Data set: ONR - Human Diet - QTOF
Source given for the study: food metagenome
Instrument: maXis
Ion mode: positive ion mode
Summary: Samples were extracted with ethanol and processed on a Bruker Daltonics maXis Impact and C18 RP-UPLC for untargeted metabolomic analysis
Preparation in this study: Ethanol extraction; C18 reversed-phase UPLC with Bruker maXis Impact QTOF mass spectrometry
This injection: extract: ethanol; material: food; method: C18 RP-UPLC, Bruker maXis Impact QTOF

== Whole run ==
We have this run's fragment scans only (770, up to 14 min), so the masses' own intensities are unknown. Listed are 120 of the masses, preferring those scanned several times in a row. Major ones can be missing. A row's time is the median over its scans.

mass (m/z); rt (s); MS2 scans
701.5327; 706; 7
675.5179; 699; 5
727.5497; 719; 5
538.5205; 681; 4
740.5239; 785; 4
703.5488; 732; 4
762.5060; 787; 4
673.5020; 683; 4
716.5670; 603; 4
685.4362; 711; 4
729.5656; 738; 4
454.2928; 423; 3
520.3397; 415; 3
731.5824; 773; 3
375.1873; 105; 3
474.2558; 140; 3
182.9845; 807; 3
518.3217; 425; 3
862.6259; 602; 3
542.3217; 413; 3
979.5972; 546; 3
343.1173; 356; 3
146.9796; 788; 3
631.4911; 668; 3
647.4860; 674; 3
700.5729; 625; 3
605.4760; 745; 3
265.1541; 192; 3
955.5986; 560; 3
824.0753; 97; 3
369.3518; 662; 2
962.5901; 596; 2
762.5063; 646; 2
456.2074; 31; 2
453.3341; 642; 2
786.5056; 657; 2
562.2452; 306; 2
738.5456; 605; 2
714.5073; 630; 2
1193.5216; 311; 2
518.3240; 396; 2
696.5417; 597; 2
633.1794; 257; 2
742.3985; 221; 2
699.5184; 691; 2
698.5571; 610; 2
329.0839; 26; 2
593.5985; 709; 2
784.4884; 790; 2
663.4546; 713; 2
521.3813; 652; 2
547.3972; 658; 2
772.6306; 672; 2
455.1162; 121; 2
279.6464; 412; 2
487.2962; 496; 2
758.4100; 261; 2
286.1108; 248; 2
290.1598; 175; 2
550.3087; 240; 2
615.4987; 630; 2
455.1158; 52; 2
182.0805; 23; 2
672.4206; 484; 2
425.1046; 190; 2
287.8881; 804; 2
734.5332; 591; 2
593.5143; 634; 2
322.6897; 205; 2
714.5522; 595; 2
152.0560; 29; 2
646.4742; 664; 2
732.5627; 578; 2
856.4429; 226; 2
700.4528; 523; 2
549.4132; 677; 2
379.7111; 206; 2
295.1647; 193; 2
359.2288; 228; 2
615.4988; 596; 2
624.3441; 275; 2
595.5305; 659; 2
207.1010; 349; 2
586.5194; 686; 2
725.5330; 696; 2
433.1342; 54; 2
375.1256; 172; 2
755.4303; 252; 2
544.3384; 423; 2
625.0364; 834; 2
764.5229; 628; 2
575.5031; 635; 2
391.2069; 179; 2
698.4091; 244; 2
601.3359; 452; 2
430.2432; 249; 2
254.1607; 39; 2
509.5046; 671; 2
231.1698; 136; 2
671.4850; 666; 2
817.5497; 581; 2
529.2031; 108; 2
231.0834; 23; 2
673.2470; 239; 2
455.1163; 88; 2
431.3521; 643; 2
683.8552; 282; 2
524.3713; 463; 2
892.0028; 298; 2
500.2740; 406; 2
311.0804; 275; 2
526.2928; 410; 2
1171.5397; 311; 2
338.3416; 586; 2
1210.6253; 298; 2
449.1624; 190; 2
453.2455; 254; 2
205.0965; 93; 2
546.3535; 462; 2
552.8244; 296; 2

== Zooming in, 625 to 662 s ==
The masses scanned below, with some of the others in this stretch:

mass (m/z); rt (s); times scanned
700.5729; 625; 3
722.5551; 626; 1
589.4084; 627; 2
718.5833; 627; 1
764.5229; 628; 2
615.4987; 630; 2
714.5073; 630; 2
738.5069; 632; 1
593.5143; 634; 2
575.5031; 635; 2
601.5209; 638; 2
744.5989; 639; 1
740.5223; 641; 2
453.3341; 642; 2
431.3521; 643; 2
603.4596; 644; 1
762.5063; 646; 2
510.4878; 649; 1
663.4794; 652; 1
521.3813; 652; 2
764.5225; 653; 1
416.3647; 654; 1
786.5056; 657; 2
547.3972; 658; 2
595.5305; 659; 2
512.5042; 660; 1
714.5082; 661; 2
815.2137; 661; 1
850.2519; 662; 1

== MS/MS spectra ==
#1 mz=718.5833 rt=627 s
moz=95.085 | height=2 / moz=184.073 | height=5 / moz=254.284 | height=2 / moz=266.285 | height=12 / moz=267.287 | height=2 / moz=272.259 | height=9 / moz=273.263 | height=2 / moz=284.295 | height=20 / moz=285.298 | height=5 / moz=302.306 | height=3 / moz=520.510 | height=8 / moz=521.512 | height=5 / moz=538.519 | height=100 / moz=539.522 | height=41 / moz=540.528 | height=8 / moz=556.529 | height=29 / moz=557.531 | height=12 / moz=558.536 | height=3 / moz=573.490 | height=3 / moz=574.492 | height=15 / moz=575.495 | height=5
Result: Losses from the precursor: C6H10O5 to 556.529, C6H12O6 to 538.519. Peaks explained: 556.529 C34H70NO4+, 538.519 C34H68NO3+. Likely the lipid HexCer 34:0;O3 (C40H79NO9, [M+H]+). Estimated probability 0.76.

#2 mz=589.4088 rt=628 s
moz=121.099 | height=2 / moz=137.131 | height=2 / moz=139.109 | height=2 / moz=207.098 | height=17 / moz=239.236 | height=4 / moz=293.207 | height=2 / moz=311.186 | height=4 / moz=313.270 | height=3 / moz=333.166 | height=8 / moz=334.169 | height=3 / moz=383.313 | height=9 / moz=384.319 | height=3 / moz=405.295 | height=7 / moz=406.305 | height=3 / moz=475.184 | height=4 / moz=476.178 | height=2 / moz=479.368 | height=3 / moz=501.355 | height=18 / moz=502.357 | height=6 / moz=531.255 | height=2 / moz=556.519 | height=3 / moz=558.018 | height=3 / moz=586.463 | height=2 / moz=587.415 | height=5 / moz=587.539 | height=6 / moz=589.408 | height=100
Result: Best ion formula, uncertain: C33H58NaO7+. A better scan would help confirm this. Estimated probability 0.72.

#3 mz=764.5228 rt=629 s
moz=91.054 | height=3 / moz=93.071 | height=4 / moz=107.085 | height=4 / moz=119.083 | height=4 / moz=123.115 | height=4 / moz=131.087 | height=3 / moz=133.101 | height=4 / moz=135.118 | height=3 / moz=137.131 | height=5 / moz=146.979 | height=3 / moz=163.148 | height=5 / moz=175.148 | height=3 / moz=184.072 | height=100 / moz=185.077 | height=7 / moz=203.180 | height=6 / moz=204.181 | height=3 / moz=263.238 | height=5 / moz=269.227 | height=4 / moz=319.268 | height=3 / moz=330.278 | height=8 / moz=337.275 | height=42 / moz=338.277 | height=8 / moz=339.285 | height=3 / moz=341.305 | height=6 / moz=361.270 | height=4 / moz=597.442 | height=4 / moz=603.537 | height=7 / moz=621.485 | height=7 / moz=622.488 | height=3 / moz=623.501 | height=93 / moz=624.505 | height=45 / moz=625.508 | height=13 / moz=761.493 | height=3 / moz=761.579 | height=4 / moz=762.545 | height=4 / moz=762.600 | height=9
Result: Assigned ions: 330.278 C22H36NO+, 203.180 C15H23+, 184.072 C5H15NO4P+. Ion formula C43H75NO8P+; adduct and structure open. Estimated probability 1.00. Likely class: Glycerophospholipids.

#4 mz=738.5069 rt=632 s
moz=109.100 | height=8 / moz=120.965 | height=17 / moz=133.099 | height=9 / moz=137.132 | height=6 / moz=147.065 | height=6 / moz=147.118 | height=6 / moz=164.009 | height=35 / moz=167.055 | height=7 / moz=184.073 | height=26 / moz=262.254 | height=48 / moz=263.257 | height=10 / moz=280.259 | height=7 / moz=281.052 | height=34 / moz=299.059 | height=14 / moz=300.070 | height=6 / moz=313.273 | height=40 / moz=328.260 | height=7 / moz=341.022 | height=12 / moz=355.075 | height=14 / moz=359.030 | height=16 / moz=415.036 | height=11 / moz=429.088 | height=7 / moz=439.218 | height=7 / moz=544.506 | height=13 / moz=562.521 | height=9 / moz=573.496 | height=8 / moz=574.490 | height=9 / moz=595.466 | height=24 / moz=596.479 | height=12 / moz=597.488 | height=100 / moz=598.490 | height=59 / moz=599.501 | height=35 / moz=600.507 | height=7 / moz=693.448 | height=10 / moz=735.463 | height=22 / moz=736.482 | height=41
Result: Peaks explained: 599.501 C39H67O4+, 597.488 C39H65O4+, 313.273 C19H37O3+, 184.073 C5H15NO4P+. The ion is best explained as C41H73NO8P+.

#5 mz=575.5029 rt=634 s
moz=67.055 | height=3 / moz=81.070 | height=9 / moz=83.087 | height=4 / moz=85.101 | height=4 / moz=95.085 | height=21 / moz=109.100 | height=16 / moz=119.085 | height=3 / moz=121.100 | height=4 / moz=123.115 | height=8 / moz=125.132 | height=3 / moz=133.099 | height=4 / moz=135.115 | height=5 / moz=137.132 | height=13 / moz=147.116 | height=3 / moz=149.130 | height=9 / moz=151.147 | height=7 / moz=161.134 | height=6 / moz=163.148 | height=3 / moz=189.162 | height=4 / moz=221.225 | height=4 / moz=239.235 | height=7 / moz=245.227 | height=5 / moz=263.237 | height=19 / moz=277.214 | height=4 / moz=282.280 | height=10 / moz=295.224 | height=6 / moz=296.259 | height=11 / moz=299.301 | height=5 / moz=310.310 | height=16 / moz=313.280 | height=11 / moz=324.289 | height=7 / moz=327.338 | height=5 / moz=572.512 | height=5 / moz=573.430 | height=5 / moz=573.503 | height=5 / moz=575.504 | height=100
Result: Best ion formula, uncertain: C37H67O4+. A better scan would help confirm this.

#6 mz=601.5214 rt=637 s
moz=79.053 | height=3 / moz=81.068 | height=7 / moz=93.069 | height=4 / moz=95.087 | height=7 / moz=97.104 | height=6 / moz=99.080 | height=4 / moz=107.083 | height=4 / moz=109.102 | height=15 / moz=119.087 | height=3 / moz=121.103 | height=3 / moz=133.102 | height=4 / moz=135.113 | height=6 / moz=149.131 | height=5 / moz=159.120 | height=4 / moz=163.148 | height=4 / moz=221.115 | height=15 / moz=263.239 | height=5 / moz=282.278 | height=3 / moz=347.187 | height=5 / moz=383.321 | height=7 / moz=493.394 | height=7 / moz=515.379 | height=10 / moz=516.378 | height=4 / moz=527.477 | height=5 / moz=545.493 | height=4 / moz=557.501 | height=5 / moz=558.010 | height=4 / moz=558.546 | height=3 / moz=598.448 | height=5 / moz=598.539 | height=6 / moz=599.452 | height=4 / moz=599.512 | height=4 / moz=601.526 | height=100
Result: Small ions: 163.148 C12H19+, 149.131 C11H17+, 99.080 C6H11O+, 93.069 C7H9+, 79.053 C6H7+. No confident formula. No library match.

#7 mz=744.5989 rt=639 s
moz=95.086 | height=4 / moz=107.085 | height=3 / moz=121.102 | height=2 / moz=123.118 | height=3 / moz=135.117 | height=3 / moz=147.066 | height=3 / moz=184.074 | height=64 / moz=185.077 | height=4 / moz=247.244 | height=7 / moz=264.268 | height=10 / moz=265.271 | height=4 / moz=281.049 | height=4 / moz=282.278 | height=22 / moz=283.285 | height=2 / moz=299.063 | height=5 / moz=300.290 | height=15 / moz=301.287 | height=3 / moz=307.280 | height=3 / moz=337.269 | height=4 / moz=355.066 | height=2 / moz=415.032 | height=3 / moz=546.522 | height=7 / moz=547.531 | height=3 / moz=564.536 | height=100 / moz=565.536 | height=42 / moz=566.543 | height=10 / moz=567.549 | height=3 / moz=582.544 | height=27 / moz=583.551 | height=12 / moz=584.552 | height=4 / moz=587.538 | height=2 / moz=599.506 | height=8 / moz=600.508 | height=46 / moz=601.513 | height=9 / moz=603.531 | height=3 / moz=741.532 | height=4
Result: Losses from the precursor: C6H10O5 to 582.544, C6H12O6 to 564.536. No confident formula. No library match.

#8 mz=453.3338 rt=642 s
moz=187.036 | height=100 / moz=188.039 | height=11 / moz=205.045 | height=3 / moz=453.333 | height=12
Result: Best ion formula, uncertain: C28H46NaO3+. Estimated probability 0.58.
Structure candidates for C28H46O3 [M+Na]+, most likely first:
Cc1c(O)cc2c(c1C=O)OC(C)(CCCC(C)CCCC(C)CCCC(C)C)CC2 (11%)
Cc1cc(O)c(C=O)c2c1OC(C)(CCCC(C)CCCC(C)CCCC(C)C)CC2 (10%)
CC(=O)c1c(O)ccc2c1OC(C)(CCCC(C)CCCC(C)CCCC(C)C)CC2 (6%)
CC(=O)c1cc2c(cc1O)OC(C)(CCCC(C)CCCC(C)CCCC(C)C)CC2 (4%)
other (69%)

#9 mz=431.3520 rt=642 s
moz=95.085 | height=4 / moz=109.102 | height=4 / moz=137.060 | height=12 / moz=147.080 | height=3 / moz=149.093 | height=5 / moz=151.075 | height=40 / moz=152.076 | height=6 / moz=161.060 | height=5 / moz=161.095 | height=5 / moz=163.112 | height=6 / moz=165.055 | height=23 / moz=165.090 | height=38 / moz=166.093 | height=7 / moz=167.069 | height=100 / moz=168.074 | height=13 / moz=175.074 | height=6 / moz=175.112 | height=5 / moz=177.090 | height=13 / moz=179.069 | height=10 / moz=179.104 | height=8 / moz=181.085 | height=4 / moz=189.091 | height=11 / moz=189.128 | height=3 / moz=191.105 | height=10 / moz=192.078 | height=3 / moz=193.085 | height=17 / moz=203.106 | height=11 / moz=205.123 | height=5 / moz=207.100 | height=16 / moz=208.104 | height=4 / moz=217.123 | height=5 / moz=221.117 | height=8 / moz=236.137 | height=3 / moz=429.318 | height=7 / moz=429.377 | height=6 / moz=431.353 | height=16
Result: Assigned product ions: 167.069 C9H11O3+, 151.075 C9H11O2+. Best ion formula, uncertain: C28H47O3+. Estimated probability 0.72.

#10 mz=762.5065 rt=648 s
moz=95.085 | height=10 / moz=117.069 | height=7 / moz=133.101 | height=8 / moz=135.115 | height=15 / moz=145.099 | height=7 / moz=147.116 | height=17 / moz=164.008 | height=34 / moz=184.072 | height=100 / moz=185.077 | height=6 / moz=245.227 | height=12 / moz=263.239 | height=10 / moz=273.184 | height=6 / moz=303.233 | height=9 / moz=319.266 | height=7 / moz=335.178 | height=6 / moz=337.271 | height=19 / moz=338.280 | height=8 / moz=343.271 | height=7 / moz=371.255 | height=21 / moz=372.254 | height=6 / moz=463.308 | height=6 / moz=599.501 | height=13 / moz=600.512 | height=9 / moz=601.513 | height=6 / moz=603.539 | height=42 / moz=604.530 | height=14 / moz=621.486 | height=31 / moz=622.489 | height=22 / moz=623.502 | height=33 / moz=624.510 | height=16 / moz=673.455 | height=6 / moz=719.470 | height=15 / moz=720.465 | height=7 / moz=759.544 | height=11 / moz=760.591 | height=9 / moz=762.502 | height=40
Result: Losses from the precursor: C2H8NO4P to 621.486. Peaks explained: 623.502 C41H67O4+, 621.486 C41H65O4+, 184.072 C5H15NO4P+. Best ion formula, uncertain: C43H73NO8P+. Estimated probability 0.76. Likely class: Glycerophospholipids.

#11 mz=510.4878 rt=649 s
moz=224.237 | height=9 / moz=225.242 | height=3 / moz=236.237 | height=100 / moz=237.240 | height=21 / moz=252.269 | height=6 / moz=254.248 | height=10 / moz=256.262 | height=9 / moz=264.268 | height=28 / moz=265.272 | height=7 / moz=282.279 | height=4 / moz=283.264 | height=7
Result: Assigned ions: 264.268 C18H34N+, 256.262 C16H34NO+, 254.248 C16H32NO+, 236.237 C16H30N+. Tentatively the lipid Cer 32:1;O2 (C32H63NO3, [M+H]+). Estimated probability 0.60.

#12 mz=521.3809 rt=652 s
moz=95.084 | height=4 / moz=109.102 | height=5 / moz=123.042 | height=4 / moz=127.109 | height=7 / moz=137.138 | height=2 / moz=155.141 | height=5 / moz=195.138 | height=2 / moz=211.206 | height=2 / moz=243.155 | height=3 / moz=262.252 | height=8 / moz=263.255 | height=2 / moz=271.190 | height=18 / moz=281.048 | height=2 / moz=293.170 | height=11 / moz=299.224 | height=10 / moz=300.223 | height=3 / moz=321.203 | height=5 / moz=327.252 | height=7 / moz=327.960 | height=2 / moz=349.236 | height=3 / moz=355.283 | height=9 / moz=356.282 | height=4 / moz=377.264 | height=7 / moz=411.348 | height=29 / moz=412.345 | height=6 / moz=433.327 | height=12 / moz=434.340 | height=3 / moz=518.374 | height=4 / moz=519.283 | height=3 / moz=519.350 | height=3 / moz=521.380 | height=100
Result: Best ion formula, uncertain: C29H54NaO6+. A better scan would help confirm this. Estimated probability 0.78.

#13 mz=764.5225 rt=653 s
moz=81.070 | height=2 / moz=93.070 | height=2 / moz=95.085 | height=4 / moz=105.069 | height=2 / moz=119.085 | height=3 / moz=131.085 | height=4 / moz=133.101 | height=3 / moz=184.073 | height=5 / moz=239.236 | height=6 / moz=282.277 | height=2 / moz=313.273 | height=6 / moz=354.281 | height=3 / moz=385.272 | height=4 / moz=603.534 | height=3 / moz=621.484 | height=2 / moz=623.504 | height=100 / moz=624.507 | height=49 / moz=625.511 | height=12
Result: Assigned ions: 623.504 C41H67O4+, 313.273 C19H37O3+, 239.236 C16H31O+, 95.085 C7H11+. Fragments are those of a phosphatidylethanolamine. Mass fits PE 38:6, C43H74NO8P, as [M+H]+.

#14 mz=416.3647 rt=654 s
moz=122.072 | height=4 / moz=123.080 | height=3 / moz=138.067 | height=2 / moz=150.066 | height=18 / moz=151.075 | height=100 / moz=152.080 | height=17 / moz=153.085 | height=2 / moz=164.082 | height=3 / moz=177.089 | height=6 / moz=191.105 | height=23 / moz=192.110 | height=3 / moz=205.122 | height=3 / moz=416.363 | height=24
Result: Formula candidates: C24H51NO2P+ 0.09. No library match.

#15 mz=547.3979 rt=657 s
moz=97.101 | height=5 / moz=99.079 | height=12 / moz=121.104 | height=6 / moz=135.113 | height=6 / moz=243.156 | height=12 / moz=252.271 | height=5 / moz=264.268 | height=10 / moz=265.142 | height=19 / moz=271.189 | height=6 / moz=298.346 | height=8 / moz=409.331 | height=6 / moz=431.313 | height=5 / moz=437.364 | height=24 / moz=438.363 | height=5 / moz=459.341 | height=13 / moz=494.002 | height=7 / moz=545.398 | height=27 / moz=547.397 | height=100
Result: Best ion formula, uncertain: C31H56NaO6+. A better scan would help confirm this.

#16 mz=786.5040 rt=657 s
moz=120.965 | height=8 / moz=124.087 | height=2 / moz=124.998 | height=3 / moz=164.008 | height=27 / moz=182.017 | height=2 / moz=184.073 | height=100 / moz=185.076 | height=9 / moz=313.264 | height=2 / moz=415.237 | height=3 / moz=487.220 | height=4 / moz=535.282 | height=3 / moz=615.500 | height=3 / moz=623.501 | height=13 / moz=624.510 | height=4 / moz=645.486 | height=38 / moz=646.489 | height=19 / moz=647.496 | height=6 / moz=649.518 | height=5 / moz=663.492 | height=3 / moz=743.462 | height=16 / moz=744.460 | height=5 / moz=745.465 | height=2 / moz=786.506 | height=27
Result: Elutes with scan 13, and together they fit one molecule, C43H74NO8P, as [M+H]+ there and [M+Na]+ here. So this ion is probably C43H74NNaO8P+.

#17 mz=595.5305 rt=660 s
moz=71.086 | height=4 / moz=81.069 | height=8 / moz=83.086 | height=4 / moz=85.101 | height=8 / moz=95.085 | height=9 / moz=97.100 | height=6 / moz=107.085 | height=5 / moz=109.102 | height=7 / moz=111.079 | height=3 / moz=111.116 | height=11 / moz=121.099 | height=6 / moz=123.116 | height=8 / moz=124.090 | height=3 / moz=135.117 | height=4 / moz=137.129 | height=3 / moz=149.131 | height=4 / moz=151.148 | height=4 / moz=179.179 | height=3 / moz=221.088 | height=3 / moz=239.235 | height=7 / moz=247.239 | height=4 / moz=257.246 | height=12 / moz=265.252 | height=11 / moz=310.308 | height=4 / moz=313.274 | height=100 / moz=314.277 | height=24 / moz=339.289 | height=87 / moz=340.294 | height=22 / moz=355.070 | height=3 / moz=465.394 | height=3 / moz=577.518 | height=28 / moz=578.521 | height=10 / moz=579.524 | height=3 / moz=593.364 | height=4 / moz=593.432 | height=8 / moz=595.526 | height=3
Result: Fragment formulas: 577.518 C37H69O4+, 339.289 C21H39O3+, 313.274 C19H37O3+, 257.246 C16H33O2+. Best ion formula, uncertain: C37H71O5+.

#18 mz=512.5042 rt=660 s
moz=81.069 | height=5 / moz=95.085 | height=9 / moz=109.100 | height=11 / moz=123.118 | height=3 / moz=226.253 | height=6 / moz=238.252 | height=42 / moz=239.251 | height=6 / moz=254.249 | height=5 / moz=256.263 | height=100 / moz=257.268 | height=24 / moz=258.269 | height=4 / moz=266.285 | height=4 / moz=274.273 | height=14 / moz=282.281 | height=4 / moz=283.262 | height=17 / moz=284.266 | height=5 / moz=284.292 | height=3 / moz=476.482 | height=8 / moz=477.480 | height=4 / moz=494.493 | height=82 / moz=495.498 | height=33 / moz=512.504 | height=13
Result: Losses from the precursor: H2O to 494.493. Peaks explained: 494.493 C32H64NO2+, 256.263 C16H34NO+. Ion C32H66NO3+, likely [M+H]+ of C32H65NO3; structure open. Estimated probability 0.99. Likely class: Sphingolipids.

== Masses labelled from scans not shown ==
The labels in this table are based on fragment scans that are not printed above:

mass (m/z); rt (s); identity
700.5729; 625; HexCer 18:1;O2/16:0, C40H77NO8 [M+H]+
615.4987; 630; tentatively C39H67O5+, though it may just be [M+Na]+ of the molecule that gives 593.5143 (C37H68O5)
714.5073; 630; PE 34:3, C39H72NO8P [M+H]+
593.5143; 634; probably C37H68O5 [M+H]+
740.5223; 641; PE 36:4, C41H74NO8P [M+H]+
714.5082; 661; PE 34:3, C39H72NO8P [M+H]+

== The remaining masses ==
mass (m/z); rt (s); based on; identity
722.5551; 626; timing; probably [M+Na]+ of the molecule that gives 700.5729 (HexCer 18:1;O2/16:0)
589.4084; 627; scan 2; tentatively C33H58NaO7+
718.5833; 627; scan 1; likely HexCer 34:0;O3, C40H79NO9 [M+H]+
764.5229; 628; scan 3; C43H75NO8P+
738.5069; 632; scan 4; C41H73NO8P+
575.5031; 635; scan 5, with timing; probably [M+H-H2O]+ of the molecule that gives 593.5143 (C37H68O5)
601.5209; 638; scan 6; unknown
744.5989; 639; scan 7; unknown
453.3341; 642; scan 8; tentatively C28H46NaO3+
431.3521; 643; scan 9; tentatively C28H47O3+
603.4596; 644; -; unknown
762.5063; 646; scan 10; tentatively C43H73NO8P+
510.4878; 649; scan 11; tentatively Cer 32:1;O2, C32H63NO3 [M+H]+
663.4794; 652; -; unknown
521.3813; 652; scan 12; tentatively C29H54NaO6+
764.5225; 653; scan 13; PE 38:6, C43H74NO8P [M+H]+
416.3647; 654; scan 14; unknown
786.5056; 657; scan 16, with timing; probably [M+Na]+ of the molecule that gives 764.5225 (PE 38:6)
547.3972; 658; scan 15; tentatively C31H56NaO6+
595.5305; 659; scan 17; tentatively C37H71O5+
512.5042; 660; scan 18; probably C32H65NO3 [M+H]+
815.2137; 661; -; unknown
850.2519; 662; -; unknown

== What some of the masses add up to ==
- At 625 s, 2 masses probably come from one molecule, HexCer 18:1;O2/16:0 (C40H77NO8): 700.5729 [M+H]+ and 722.5551 [M+Na]+.
- At 634 s, 2 masses probably come from one molecule, C37H68O5: 593.5143 [M+H]+ and 575.5031 [M+H-H2O]+.
- At 653 s, 2 masses probably come from one molecule, PE 38:6 (C43H74NO8P): 764.5225 [M+H]+ and 786.5056 [M+Na]+.